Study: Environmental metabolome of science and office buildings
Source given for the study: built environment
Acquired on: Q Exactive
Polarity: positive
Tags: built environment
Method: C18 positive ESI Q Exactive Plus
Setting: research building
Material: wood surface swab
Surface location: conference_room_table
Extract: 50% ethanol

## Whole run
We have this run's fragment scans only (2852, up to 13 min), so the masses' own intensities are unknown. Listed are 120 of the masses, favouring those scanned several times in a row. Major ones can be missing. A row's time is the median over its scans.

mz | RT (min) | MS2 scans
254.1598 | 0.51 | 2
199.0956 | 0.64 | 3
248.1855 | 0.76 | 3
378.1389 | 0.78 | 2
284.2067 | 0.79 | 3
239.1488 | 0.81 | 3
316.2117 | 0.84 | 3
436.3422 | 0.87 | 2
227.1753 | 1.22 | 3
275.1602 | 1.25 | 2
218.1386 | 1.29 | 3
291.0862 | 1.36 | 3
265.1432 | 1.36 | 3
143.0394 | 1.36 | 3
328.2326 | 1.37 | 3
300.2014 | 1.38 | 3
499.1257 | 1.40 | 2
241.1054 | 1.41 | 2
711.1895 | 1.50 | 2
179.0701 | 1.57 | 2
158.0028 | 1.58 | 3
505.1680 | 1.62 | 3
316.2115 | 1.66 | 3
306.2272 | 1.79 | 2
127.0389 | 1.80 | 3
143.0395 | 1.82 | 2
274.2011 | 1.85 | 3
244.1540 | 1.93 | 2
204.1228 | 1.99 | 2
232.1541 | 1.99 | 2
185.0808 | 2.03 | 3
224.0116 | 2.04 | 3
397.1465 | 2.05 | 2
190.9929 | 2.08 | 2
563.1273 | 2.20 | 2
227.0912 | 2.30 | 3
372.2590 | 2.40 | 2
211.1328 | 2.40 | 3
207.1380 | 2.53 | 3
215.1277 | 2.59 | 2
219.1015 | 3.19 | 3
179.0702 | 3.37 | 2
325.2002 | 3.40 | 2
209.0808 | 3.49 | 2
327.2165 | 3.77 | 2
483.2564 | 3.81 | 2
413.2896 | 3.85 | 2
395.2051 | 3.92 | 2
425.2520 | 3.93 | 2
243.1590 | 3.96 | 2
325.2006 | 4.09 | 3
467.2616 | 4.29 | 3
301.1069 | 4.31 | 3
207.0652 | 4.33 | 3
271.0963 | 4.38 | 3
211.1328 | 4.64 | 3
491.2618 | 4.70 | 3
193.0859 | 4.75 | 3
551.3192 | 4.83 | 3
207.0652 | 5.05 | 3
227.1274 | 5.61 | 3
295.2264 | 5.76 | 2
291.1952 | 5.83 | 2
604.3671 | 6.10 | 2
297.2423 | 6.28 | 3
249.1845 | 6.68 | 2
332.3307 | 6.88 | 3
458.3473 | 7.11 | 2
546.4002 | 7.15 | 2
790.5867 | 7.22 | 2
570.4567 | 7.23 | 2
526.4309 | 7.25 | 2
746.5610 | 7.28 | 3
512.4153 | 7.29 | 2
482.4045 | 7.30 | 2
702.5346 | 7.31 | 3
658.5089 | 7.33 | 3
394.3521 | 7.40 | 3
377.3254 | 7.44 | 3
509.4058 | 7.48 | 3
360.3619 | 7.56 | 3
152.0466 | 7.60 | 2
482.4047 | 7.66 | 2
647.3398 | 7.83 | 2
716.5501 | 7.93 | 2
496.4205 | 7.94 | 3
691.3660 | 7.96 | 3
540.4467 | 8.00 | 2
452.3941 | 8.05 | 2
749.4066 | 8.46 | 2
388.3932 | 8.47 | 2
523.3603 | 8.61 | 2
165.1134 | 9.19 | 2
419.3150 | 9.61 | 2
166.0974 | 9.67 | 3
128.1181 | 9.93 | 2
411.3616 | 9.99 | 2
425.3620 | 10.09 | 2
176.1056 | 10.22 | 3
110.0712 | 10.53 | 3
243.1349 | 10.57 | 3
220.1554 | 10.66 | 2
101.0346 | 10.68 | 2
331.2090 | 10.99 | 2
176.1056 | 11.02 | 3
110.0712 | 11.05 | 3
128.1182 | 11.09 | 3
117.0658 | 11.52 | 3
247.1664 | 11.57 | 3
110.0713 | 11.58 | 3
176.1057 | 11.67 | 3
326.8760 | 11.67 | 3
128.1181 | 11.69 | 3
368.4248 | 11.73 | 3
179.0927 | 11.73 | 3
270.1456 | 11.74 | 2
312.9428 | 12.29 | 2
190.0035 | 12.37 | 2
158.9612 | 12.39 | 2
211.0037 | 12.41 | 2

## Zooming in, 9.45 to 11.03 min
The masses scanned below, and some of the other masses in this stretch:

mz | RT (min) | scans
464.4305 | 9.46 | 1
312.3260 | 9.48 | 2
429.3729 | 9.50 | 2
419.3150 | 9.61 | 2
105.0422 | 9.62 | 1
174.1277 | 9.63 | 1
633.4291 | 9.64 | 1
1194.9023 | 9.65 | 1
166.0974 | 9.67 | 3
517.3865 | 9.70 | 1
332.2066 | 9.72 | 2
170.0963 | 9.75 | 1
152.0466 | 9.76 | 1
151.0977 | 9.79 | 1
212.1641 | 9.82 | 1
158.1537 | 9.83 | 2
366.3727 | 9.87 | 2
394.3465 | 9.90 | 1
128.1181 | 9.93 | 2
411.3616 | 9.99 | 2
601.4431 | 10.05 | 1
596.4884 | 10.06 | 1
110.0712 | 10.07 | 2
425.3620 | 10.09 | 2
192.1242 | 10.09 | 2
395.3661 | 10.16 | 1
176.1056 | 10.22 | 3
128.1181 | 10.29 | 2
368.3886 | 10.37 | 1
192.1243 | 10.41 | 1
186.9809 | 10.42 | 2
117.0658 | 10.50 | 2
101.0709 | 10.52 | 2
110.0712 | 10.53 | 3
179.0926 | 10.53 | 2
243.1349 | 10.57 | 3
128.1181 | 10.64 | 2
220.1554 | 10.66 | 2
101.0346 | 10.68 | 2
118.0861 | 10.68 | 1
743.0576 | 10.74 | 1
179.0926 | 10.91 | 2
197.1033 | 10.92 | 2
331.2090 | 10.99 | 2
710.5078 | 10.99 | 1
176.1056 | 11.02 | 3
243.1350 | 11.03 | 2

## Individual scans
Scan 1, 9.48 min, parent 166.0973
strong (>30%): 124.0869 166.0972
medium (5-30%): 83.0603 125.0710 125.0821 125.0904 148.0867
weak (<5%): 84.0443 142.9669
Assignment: C8H12N3O+; most likely C8H11N3O as [M+H]+. No structure assigned. Confidence 0.90.
Ranked candidates for C8H11N3O [M+H]+:
N-(2,5-dimethylpyrimidin-4-yl)acetamide, CC(=O)Nc1nc(C)ncc1C (in silico), p=0.09
CC(=O)Nc1cnc(C)nc1C (in silico), p=0.04
CC(=O)Nc1nc(C)cnc1C (in silico), p=0.04
something else, p=0.83
Annotated peaks:
m/z 83.0603 C4H7N2+
m/z 84.0443 C4H6NO+
m/z 124.0869 C6H10N3+
m/z 125.0710 C6H9N2O+
m/z 148.0867 C8H10N3+
m/z 166.0972 C8H12N3O+ (precursor)

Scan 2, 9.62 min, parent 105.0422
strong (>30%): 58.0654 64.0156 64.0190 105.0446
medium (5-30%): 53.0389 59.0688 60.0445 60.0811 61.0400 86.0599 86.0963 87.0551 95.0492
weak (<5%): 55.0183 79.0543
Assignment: Fragments with one fitting formula: 60.0445 C2H6NO+, 53.0389 C4H5+.

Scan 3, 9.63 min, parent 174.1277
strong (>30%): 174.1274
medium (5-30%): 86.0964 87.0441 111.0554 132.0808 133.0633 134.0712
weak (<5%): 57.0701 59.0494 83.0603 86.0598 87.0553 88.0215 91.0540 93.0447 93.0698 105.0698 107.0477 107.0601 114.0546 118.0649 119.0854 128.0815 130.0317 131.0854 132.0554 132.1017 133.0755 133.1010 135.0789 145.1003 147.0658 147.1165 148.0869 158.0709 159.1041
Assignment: Tentative composition C12H16N+.

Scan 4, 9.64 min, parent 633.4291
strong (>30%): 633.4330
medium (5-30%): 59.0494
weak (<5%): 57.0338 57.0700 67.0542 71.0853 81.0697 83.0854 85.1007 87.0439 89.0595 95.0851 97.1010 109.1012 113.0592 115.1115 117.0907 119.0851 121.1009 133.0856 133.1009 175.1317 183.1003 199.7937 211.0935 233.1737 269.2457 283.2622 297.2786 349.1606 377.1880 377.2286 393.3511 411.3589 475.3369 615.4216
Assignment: Formula candidates: C30H62N2NaO10+ 0.09. Fragments with one fitting formula: 133.1009 C10H13+, 133.0856 C6H13O3+, 121.1009 C9H13+, 119.0851 C9H11+, 117.0907 C6H13O2+, 113.0592 C6H9O2+, 109.1012 C8H13+, 97.1010 C7H13+, 95.0851 C7H11+, 89.0595 C4H9O2+, 87.0439 C4H7O2+, 85.1007 C6H13+, 83.0854 C6H11+, 81.0697 C6H9+, 71.0853 C5H11+, 67.0542 C5H7+, 59.0494 C3H7O+, 57.0700 C4H9+, 57.0338 C3H5O+. Often a marker: 89.0595 (polyethylene glycol unit); isomers are possible.

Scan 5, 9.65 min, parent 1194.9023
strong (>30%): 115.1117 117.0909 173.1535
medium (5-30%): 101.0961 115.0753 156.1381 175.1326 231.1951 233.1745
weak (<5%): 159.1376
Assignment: Fragments with one fitting formula: 173.1535 C10H21O2+, 156.1381 C9H18NO+, 117.0909 C6H13O2+, 115.1117 C7H15O+, 115.0753 C6H11O2+, 101.0961 C6H13O+.

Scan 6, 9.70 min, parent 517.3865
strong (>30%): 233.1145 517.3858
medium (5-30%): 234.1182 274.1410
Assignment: C30H54NaO5+; most likely C30H54O5 as [M+Na]+. No structure assigned. Confidence 0.87.
Annotated peaks:
m/z 233.1145 C12H18NaO3+
m/z 517.3858 C30H54NaO5+ (precursor)

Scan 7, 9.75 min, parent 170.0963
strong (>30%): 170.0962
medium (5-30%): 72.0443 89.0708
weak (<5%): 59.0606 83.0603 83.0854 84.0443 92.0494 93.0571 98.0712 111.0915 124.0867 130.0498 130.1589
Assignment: Tentative composition C12H12N+. May be an in-source fragment.

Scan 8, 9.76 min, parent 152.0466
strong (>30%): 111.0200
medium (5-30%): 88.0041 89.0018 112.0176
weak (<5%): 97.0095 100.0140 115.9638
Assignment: Formula candidates: C4H11NO3P+ 0.10.

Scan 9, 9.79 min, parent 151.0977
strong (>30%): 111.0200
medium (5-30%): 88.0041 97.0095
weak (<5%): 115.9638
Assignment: The ion is C7H11N4+. A better scan would help confirm this. Some main peaks are unassigned, so the spectrum may be mixed.

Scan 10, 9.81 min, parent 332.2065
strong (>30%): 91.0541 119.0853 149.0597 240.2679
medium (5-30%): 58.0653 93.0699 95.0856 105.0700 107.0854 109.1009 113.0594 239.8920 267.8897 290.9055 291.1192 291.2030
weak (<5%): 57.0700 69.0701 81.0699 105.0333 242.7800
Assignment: Tentative composition C16H30NO6+. This spectrum alone may not be enough to confirm it. Confidence 0.70.
Annotated peaks:
m/z 57.0700 C4H9+
m/z 58.0653 C3H8N+
m/z 69.0701 C5H9+
m/z 81.0699 C6H9+
m/z 91.0541 C7H7+
m/z 93.0699 C7H9+
m/z 95.0856 C7H11+
m/z 105.0333 C7H5O+
m/z 105.0700 C8H9+
m/z 107.0854 C8H11+
m/z 109.1009 C8H13+
m/z 113.0594 C6H9O2+
m/z 119.0853 C9H11+
m/z 149.0597 C9H9O2+

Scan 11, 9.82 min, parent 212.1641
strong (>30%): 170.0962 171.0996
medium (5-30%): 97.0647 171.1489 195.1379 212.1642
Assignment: Tentative composition C12H22NO2+. Some main peaks are unassigned, so the spectrum may be mixed.

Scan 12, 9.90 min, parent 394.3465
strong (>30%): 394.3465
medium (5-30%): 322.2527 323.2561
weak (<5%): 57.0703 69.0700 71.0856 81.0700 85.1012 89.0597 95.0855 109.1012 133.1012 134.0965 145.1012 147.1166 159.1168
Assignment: [M+H]+ of C28H43N; best candidate, uncertain: DODPA, CC(C)(C)CC(C)(C)c1ccc(Nc2ccc(C(C)(C)CC(C)(C)C)cc2)cc1. Confidence 0.64.
Ranked candidates for C28H43N [M+H]+:
DODPA, CC(C)(C)CC(C)(C)c1ccc(Nc2ccc(C(C)(C)CC(C)(C)C)cc2)cc1, p=0.64
something else, p=0.36
Annotated peaks:
m/z 57.0703 C4H9+
m/z 69.0700 C5H9+
m/z 71.0856 C5H11+
m/z 81.0700 C6H9+
m/z 85.1012 C6H13+
m/z 95.0855 C7H11+
m/z 109.1012 C8H13+
m/z 133.1012 C10H13+
m/z 134.0965 C9H12N+
m/z 145.1012 C11H13+
m/z 147.1166 C11H15+
m/z 159.1168 C12H15+
m/z 322.2527 C23H32N+
m/z 394.3465 C28H44N+ (precursor)

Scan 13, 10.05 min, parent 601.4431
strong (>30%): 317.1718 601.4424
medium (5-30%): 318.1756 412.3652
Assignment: C35H62NaO6+; most likely C35H62O6 as [M+Na]+. No structure assigned. This ion alone may not settle the call. Confidence 0.88.
Annotated peaks:
m/z 317.1718 C17H26NaO4+
m/z 601.4424 C35H62NaO6+ (precursor)

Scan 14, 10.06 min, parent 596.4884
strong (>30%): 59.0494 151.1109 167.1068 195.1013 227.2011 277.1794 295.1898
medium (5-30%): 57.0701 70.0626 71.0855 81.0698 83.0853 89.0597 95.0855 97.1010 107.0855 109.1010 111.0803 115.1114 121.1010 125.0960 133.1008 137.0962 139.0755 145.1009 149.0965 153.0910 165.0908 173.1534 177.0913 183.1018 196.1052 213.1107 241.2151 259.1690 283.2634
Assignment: Appears at about the same time as scan 13, and together they fit one molecule, C35H62O6, as [M+Na]+ there and [M+NH4]+ here. That would make the ion C35H66NO6+.
Annotated peaks:
m/z 57.0701 C4H9+
m/z 59.0494 C3H7O+
m/z 71.0855 C5H11+
m/z 81.0698 C6H9+
m/z 83.0853 C6H11+
m/z 95.0855 C7H11+
m/z 97.1010 C7H13+
m/z 107.0855 C8H11+
m/z 109.1010 C8H13+
m/z 111.0803 C7H11O+
m/z 115.1114 C7H15O+
m/z 121.1010 C9H13+
m/z 125.0960 C8H13O+
m/z 133.1008 C10H13+
m/z 137.0962 C9H13O+
m/z 139.0755 C8H11O2+
m/z 145.1009 C11H13+
m/z 149.0965 C10H13O+
m/z 151.1109 C10H15O+
m/z 153.0910 C9H13O2+
m/z 165.0908 C10H13O2+
m/z 167.1068 C10H15O2+
m/z 173.1534 C10H21O2+
m/z 177.0913 C11H13O2+
m/z 183.1018 C10H15O3+
m/z 195.1013 C11H15O3+
m/z 227.2011 C14H27O2+
m/z 241.2151 C15H29O2+
m/z 259.1690 C17H23O2+
m/z 277.1794 C17H25O3+
m/z 283.2634 C18H35O2+
m/z 295.1898 C17H27O4+

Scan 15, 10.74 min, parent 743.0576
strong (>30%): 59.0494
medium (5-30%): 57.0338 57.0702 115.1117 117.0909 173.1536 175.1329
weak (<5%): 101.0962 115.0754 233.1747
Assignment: Formula candidates: C20H29N2O24P2+ 0.09. Fragments with one fitting formula: 173.1536 C10H21O2+, 117.0909 C6H13O2+, 115.1117 C7H15O+, 59.0494 C3H7O+, 57.0702 C4H9+, 57.0338 C3H5O+.

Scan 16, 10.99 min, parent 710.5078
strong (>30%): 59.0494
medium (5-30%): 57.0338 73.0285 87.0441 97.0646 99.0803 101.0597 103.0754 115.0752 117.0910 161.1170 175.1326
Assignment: Fragments with one fitting formula: 161.1170 C8H17O3+, 117.0910 C6H13O2+, 115.0752 C6H11O2+, 103.0754 C5H11O2+, 101.0597 C5H9O2+, 99.0803 C6H11O+, 97.0646 C6H9O+, 87.0441 C4H7O2+, 73.0285 C3H5O2+, 59.0494 C3H7O+, 57.0338 C3H5O+.

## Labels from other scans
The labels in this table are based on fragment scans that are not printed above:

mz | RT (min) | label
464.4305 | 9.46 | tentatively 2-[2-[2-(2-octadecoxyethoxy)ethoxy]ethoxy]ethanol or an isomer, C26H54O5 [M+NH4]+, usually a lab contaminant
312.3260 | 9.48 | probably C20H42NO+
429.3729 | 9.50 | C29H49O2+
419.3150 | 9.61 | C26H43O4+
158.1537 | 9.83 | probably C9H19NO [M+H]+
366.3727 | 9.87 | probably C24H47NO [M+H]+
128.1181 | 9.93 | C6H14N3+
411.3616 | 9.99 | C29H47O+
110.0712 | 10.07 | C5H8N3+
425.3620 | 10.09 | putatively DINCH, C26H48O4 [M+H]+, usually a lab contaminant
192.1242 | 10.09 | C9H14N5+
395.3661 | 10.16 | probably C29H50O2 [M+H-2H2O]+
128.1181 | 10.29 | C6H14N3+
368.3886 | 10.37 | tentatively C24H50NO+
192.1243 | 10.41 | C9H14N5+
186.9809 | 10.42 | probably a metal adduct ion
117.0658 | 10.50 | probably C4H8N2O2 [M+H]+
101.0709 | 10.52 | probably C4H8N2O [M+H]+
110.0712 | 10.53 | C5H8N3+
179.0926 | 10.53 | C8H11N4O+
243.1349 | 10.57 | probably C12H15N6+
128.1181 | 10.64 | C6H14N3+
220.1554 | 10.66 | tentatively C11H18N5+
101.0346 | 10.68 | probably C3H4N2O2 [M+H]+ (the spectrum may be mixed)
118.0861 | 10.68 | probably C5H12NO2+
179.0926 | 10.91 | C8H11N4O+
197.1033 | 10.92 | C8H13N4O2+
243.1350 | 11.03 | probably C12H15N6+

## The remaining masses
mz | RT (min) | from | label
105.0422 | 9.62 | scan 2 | unassigned
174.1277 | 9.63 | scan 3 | tentatively C12H16N+
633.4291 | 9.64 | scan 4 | unassigned
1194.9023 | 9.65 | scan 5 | unassigned
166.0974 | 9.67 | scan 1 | probably C8H11N3O [M+H]+
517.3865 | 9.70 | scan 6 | probably C30H54O5 [M+Na]+
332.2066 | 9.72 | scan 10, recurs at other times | tentatively C16H30NO6+ (perhaps background, or a peak's tail)
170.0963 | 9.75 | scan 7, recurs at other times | tentatively C12H12N+ (perhaps background, or a peak's tail)
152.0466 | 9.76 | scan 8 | unassigned
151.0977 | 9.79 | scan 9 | probably C7H11N4+ (the spectrum may be mixed)
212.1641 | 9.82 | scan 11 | tentatively C12H22NO2+ (the spectrum may be mixed)
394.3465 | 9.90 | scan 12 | tentatively DODPA, C28H43N [M+H]+, usually a lab contaminant
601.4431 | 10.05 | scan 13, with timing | probably [M+Na]+ of the molecule that gives 596.4884 (C35H62O6)
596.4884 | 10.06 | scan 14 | probably C35H62O6 [M+NH4]+
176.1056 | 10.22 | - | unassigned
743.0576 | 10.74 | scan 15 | unassigned
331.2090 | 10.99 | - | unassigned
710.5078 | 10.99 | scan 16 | unassigned
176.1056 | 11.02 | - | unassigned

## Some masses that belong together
- At 10.06 min, 2 masses probably come from one molecule, C35H62O6: 596.4884 [M+NH4]+ and 601.4431 [M+Na]+.